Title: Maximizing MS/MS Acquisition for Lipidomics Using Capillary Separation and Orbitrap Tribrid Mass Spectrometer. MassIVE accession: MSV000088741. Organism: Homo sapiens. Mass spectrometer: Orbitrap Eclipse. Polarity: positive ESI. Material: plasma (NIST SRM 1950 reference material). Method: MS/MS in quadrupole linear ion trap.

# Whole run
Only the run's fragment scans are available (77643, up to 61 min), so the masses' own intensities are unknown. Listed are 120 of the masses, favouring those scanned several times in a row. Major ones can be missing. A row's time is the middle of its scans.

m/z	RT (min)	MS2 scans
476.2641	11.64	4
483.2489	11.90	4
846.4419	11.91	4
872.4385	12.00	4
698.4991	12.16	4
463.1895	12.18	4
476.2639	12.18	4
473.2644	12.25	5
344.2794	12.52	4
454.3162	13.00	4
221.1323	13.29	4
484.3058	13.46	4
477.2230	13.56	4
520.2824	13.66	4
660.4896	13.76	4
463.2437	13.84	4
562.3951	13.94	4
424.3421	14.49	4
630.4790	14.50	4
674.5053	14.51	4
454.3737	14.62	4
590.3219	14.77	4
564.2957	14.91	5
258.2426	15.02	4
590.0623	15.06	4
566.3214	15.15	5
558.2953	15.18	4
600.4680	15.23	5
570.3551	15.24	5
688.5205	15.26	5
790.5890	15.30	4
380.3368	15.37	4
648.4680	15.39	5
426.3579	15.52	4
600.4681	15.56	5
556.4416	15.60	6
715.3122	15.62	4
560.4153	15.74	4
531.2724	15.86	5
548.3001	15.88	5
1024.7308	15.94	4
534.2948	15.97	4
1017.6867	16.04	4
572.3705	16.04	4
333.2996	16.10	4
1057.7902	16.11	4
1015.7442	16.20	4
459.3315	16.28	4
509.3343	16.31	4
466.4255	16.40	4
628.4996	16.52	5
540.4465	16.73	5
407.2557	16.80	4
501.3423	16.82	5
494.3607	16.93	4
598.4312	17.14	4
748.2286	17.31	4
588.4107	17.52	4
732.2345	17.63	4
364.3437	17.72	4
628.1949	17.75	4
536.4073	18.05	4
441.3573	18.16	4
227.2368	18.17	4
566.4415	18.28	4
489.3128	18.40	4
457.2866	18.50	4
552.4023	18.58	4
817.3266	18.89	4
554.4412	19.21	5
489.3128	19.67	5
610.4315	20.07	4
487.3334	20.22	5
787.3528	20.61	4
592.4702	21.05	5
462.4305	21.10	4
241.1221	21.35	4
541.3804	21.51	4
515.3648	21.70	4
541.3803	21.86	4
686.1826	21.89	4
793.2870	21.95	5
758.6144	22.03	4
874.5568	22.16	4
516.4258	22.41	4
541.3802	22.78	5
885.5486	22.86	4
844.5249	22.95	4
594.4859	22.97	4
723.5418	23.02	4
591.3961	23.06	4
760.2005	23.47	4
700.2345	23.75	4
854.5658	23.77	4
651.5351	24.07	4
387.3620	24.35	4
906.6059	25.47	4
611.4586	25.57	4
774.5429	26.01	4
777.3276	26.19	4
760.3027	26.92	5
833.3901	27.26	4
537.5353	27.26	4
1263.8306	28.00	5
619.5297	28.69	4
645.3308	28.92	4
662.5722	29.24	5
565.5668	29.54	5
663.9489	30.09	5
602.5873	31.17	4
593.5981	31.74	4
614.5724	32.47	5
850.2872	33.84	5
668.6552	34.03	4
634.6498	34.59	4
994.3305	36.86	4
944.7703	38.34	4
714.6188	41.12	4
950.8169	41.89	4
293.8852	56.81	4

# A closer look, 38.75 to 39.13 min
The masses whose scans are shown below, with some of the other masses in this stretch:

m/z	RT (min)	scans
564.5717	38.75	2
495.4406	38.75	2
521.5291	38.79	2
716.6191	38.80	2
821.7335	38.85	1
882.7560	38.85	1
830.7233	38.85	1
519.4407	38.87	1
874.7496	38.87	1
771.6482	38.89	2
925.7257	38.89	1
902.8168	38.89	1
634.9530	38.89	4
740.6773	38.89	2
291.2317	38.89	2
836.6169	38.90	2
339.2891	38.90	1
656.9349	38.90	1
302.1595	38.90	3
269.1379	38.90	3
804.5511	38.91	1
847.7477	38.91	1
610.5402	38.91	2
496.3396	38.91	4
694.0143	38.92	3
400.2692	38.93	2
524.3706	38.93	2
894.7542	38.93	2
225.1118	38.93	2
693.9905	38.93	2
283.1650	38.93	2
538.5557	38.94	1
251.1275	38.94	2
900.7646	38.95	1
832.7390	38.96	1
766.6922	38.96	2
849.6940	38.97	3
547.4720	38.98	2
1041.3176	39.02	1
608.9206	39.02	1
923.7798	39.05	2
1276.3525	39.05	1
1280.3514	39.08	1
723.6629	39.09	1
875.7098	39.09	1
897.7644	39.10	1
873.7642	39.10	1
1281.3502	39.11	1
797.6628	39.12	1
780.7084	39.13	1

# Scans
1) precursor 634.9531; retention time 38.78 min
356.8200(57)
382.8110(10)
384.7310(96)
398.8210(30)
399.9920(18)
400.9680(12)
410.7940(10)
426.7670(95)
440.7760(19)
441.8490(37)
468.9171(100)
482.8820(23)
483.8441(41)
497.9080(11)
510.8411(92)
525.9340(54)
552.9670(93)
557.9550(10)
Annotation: Likely inorganic or metal-containing ion. (p = 0.65)

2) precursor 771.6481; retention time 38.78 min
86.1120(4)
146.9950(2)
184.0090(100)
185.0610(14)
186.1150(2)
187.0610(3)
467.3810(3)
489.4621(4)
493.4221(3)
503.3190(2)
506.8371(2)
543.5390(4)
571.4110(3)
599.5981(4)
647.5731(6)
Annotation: Tentative composition C47H88NaO6+. This scan alone may not settle the call. Some main peaks are unassigned, so the spectrum may be mixed.

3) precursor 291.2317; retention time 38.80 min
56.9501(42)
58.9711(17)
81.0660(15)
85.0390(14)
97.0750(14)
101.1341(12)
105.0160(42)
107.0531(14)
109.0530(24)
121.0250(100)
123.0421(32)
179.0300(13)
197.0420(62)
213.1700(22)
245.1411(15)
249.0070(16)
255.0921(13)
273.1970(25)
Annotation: No confident match or formula.

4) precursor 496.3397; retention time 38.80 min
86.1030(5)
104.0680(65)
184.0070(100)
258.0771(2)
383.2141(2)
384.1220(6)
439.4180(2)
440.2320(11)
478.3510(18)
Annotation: Composition C24H51NO7P+; not identified further. This scan alone may not settle the call.

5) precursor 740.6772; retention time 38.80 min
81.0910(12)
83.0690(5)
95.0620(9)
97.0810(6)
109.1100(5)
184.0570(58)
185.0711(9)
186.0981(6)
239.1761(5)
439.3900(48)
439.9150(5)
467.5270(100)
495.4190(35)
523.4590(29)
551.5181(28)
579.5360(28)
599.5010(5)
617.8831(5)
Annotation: Tentative composition C45H90NO6+.

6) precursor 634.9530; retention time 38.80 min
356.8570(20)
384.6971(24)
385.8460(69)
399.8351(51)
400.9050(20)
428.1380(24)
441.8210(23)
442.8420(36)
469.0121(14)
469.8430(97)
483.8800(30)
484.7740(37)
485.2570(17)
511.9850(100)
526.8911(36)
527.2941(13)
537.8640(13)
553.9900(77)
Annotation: Likely inorganic or metal-containing ion. (p = 0.65)

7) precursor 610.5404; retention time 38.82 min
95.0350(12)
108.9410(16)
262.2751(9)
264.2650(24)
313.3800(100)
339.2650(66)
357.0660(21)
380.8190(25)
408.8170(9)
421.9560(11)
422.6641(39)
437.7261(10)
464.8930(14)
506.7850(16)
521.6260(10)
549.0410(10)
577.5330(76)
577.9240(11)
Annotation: No annotation.

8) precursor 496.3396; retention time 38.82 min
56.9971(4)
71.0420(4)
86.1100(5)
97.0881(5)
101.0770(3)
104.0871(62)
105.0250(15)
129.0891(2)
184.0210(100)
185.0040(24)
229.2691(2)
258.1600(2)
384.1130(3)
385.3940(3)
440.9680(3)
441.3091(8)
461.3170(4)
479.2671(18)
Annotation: Composition C24H51NO7P+; not identified further. This scan alone may not settle the call. Some main peaks are unassigned, so the spectrum may be mixed.

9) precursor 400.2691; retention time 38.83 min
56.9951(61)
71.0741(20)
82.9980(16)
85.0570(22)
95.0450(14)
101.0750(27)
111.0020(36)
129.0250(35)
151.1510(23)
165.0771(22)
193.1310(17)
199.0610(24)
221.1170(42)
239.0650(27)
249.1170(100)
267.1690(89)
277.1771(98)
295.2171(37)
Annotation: Tentative composition C21H38NO6+. Some main peaks are unassigned, so the spectrum may be mixed.

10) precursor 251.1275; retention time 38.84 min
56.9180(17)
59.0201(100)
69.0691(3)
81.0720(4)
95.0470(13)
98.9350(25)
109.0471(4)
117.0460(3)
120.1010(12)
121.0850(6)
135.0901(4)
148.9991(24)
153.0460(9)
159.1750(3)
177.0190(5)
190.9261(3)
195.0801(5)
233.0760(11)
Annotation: Tentative composition C14H19O4+. This scan alone may not settle the call. Some main peaks are unassigned, so the spectrum may be mixed.

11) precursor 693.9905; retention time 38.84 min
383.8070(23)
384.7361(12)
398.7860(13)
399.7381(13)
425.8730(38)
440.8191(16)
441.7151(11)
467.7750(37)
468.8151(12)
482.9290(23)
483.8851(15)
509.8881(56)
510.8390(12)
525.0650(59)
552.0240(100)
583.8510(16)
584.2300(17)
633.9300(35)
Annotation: Likely inorganic or metal-containing ion. (p = 0.65)

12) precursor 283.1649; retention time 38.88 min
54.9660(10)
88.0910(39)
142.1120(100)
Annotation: Tentative composition C14H23N2O4+. This scan alone may not settle the call. Some main peaks are unassigned, so the spectrum may be mixed.

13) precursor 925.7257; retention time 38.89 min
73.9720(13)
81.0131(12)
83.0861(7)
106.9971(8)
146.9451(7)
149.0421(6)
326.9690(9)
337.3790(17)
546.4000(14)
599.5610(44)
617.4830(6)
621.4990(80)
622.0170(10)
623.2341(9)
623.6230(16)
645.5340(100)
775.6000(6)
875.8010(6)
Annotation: Tentative composition C59H98NaO6+.
Peaks:
- 621.4990 C43H66NaO+
- 599.5610 C37H75O5+
- 106.9971 C2H3O5+
- 83.0861 C6H11+

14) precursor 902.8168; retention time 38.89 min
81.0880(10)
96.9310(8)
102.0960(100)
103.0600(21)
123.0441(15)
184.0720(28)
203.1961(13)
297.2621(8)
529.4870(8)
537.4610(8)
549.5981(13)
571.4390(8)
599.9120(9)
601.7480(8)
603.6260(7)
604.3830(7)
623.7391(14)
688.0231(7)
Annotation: Composition C57H108NO6+; not identified further. Some main peaks are unassigned, so the spectrum may be mixed.

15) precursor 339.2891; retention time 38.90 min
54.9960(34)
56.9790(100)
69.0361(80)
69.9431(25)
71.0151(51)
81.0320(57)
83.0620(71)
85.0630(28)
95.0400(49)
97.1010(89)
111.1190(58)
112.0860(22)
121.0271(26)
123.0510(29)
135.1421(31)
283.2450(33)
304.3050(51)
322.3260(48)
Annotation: No annotation.

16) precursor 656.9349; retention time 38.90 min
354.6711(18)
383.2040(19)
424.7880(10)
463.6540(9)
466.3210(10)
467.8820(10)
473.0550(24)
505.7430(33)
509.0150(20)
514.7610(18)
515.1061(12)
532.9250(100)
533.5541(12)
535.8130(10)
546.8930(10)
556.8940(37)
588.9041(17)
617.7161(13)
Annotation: Likely inorganic or metal-containing ion. (p = 0.65)

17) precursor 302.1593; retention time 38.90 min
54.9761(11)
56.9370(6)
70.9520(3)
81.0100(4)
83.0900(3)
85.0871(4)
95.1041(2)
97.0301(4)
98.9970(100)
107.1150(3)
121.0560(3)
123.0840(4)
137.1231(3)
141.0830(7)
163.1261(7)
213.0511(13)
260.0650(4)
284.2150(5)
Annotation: Tentative composition C14H24NO6+. This scan alone may not settle the call. Some main peaks are unassigned, so the spectrum may be mixed.

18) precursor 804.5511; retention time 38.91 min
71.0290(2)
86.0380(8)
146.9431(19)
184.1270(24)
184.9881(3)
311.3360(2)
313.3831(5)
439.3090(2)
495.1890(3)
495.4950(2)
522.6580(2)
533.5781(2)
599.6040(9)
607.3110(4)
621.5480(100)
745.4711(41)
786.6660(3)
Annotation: Tentative composition C44H80NNaO8P+. (p = 0.60)

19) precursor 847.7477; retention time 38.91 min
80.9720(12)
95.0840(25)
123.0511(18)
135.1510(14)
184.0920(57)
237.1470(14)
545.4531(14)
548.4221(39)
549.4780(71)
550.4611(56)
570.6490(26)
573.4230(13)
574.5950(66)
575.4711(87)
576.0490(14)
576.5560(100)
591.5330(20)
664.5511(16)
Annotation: Tentative composition C52H99N2O6+. This ion alone may not settle the call.

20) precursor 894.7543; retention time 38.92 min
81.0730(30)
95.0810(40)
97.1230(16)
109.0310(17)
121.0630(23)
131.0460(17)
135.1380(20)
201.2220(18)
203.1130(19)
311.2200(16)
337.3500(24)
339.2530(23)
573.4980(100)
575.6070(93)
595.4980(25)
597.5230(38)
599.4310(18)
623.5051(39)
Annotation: Composition C57H100NO6+; not identified further.

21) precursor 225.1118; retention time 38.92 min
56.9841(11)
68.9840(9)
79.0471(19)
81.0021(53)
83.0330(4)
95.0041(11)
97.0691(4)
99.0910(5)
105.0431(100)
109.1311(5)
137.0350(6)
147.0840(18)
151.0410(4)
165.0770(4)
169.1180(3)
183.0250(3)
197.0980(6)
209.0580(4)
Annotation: Composition C12H17O4+; not identified further. This scan alone may not settle the call.

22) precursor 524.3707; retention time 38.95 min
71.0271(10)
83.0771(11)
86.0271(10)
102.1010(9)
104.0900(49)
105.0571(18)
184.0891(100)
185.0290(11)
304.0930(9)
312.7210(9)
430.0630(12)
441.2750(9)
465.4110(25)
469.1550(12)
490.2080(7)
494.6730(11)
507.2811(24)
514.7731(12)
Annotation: Tentative composition C26H55NO7P+. Some main peaks are unassigned, so the spectrum may be mixed.

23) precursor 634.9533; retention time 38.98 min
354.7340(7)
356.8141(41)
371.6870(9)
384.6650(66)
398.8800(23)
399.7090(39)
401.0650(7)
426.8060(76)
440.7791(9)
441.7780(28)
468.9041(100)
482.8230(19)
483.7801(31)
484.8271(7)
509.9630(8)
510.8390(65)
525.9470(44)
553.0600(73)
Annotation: Likely inorganic or metal-containing ion. (p = 0.65)

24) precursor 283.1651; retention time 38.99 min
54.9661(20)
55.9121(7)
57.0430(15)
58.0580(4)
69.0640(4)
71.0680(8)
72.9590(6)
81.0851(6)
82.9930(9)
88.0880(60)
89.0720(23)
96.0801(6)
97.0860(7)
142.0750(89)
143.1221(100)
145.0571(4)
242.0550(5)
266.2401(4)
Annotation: Tentative composition C14H23N2O4+. This scan alone may not settle the call.

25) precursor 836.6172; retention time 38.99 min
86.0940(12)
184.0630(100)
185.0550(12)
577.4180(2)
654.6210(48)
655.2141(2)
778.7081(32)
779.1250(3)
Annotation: Tentative composition C48H87NO8P+.

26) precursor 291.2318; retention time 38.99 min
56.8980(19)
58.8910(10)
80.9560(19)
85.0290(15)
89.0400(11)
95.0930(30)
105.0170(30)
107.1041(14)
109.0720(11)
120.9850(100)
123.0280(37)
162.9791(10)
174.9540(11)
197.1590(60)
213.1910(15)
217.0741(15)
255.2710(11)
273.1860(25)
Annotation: Tentative composition C19H31O2+. Some main peaks are unassigned, so the spectrum may be mixed.

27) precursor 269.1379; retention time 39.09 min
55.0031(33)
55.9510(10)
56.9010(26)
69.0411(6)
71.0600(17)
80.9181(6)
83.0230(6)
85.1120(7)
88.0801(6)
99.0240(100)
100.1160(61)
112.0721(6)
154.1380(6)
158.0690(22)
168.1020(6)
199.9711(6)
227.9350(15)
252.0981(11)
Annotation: Tentative composition C14H21O5+. This scan alone may not settle the call. Some main peaks are unassigned, so the spectrum may be mixed.

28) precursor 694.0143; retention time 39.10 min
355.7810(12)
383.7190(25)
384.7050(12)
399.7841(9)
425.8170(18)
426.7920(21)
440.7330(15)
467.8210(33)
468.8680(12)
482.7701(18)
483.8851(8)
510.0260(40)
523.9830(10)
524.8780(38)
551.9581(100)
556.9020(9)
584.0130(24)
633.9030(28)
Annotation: Likely inorganic or metal-containing ion. (p = 0.65)

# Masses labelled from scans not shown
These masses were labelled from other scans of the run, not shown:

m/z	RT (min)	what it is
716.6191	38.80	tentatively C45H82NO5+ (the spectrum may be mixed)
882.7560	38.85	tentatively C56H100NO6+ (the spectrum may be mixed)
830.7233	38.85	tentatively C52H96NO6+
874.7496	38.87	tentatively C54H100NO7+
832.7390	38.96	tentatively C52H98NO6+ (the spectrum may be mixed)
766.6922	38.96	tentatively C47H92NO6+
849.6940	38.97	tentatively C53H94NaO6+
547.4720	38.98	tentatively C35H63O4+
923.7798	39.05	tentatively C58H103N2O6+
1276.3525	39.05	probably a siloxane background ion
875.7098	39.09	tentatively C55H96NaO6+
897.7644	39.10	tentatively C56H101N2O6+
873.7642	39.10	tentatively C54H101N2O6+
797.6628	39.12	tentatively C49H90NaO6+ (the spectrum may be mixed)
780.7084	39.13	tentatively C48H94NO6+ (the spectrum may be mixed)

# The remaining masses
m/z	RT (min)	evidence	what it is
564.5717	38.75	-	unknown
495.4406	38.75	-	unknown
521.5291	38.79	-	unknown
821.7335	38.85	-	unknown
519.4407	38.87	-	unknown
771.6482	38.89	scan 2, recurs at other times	tentatively C47H88NaO6+ (the spectrum may be mixed) (perhaps background, or a peak's tail)
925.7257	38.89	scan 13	tentatively C59H98NaO6+
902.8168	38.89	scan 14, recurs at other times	probably C57H108NO6+ (the spectrum may be mixed) (perhaps background, or a peak's tail)
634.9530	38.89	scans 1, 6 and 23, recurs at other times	probably an inorganic or metal-containing ion (perhaps background, or a peak's tail)
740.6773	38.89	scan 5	tentatively C45H90NO6+
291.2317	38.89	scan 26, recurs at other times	tentatively C19H31O2+ (the spectrum may be mixed) (perhaps background, or a peak's tail)
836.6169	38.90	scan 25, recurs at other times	tentatively C48H87NO8P+ (perhaps background, or a peak's tail)
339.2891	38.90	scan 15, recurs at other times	unknown (perhaps background, or a peak's tail)
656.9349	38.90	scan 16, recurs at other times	probably an inorganic or metal-containing ion (perhaps background, or a peak's tail)
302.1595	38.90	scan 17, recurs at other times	tentatively C14H24NO6+ (the spectrum may be mixed) (perhaps background, or a peak's tail)
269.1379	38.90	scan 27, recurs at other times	tentatively C14H21O5+ (the spectrum may be mixed) (perhaps background, or a peak's tail)
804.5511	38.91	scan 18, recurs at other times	tentatively C44H80NNaO8P+ (perhaps background, or a peak's tail)
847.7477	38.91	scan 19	tentatively C52H99N2O6+
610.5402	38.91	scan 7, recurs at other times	unknown (perhaps background, or a peak's tail)
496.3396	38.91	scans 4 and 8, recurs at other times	probably C24H51NO7P+ (perhaps background, or a peak's tail)
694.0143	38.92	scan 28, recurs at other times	probably an inorganic or metal-containing ion (perhaps background, or a peak's tail)
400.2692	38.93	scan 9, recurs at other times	tentatively C21H38NO6+ (the spectrum may be mixed) (perhaps background, or a peak's tail)
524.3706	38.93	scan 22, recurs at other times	tentatively C26H55NO7P+ (the spectrum may be mixed) (perhaps background, or a peak's tail)
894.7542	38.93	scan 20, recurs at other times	probably C57H100NO6+ (perhaps background, or a peak's tail)
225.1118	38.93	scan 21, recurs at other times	probably C12H17O4+ (perhaps background, or a peak's tail)
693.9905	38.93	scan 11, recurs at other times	probably an inorganic or metal-containing ion (perhaps background, or a peak's tail)
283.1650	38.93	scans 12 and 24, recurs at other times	tentatively C14H23N2O4+ (the spectrum may be mixed) (perhaps background, or a peak's tail)
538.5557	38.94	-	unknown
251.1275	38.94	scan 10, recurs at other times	tentatively C14H19O4+ (the spectrum may be mixed) (perhaps background, or a peak's tail)
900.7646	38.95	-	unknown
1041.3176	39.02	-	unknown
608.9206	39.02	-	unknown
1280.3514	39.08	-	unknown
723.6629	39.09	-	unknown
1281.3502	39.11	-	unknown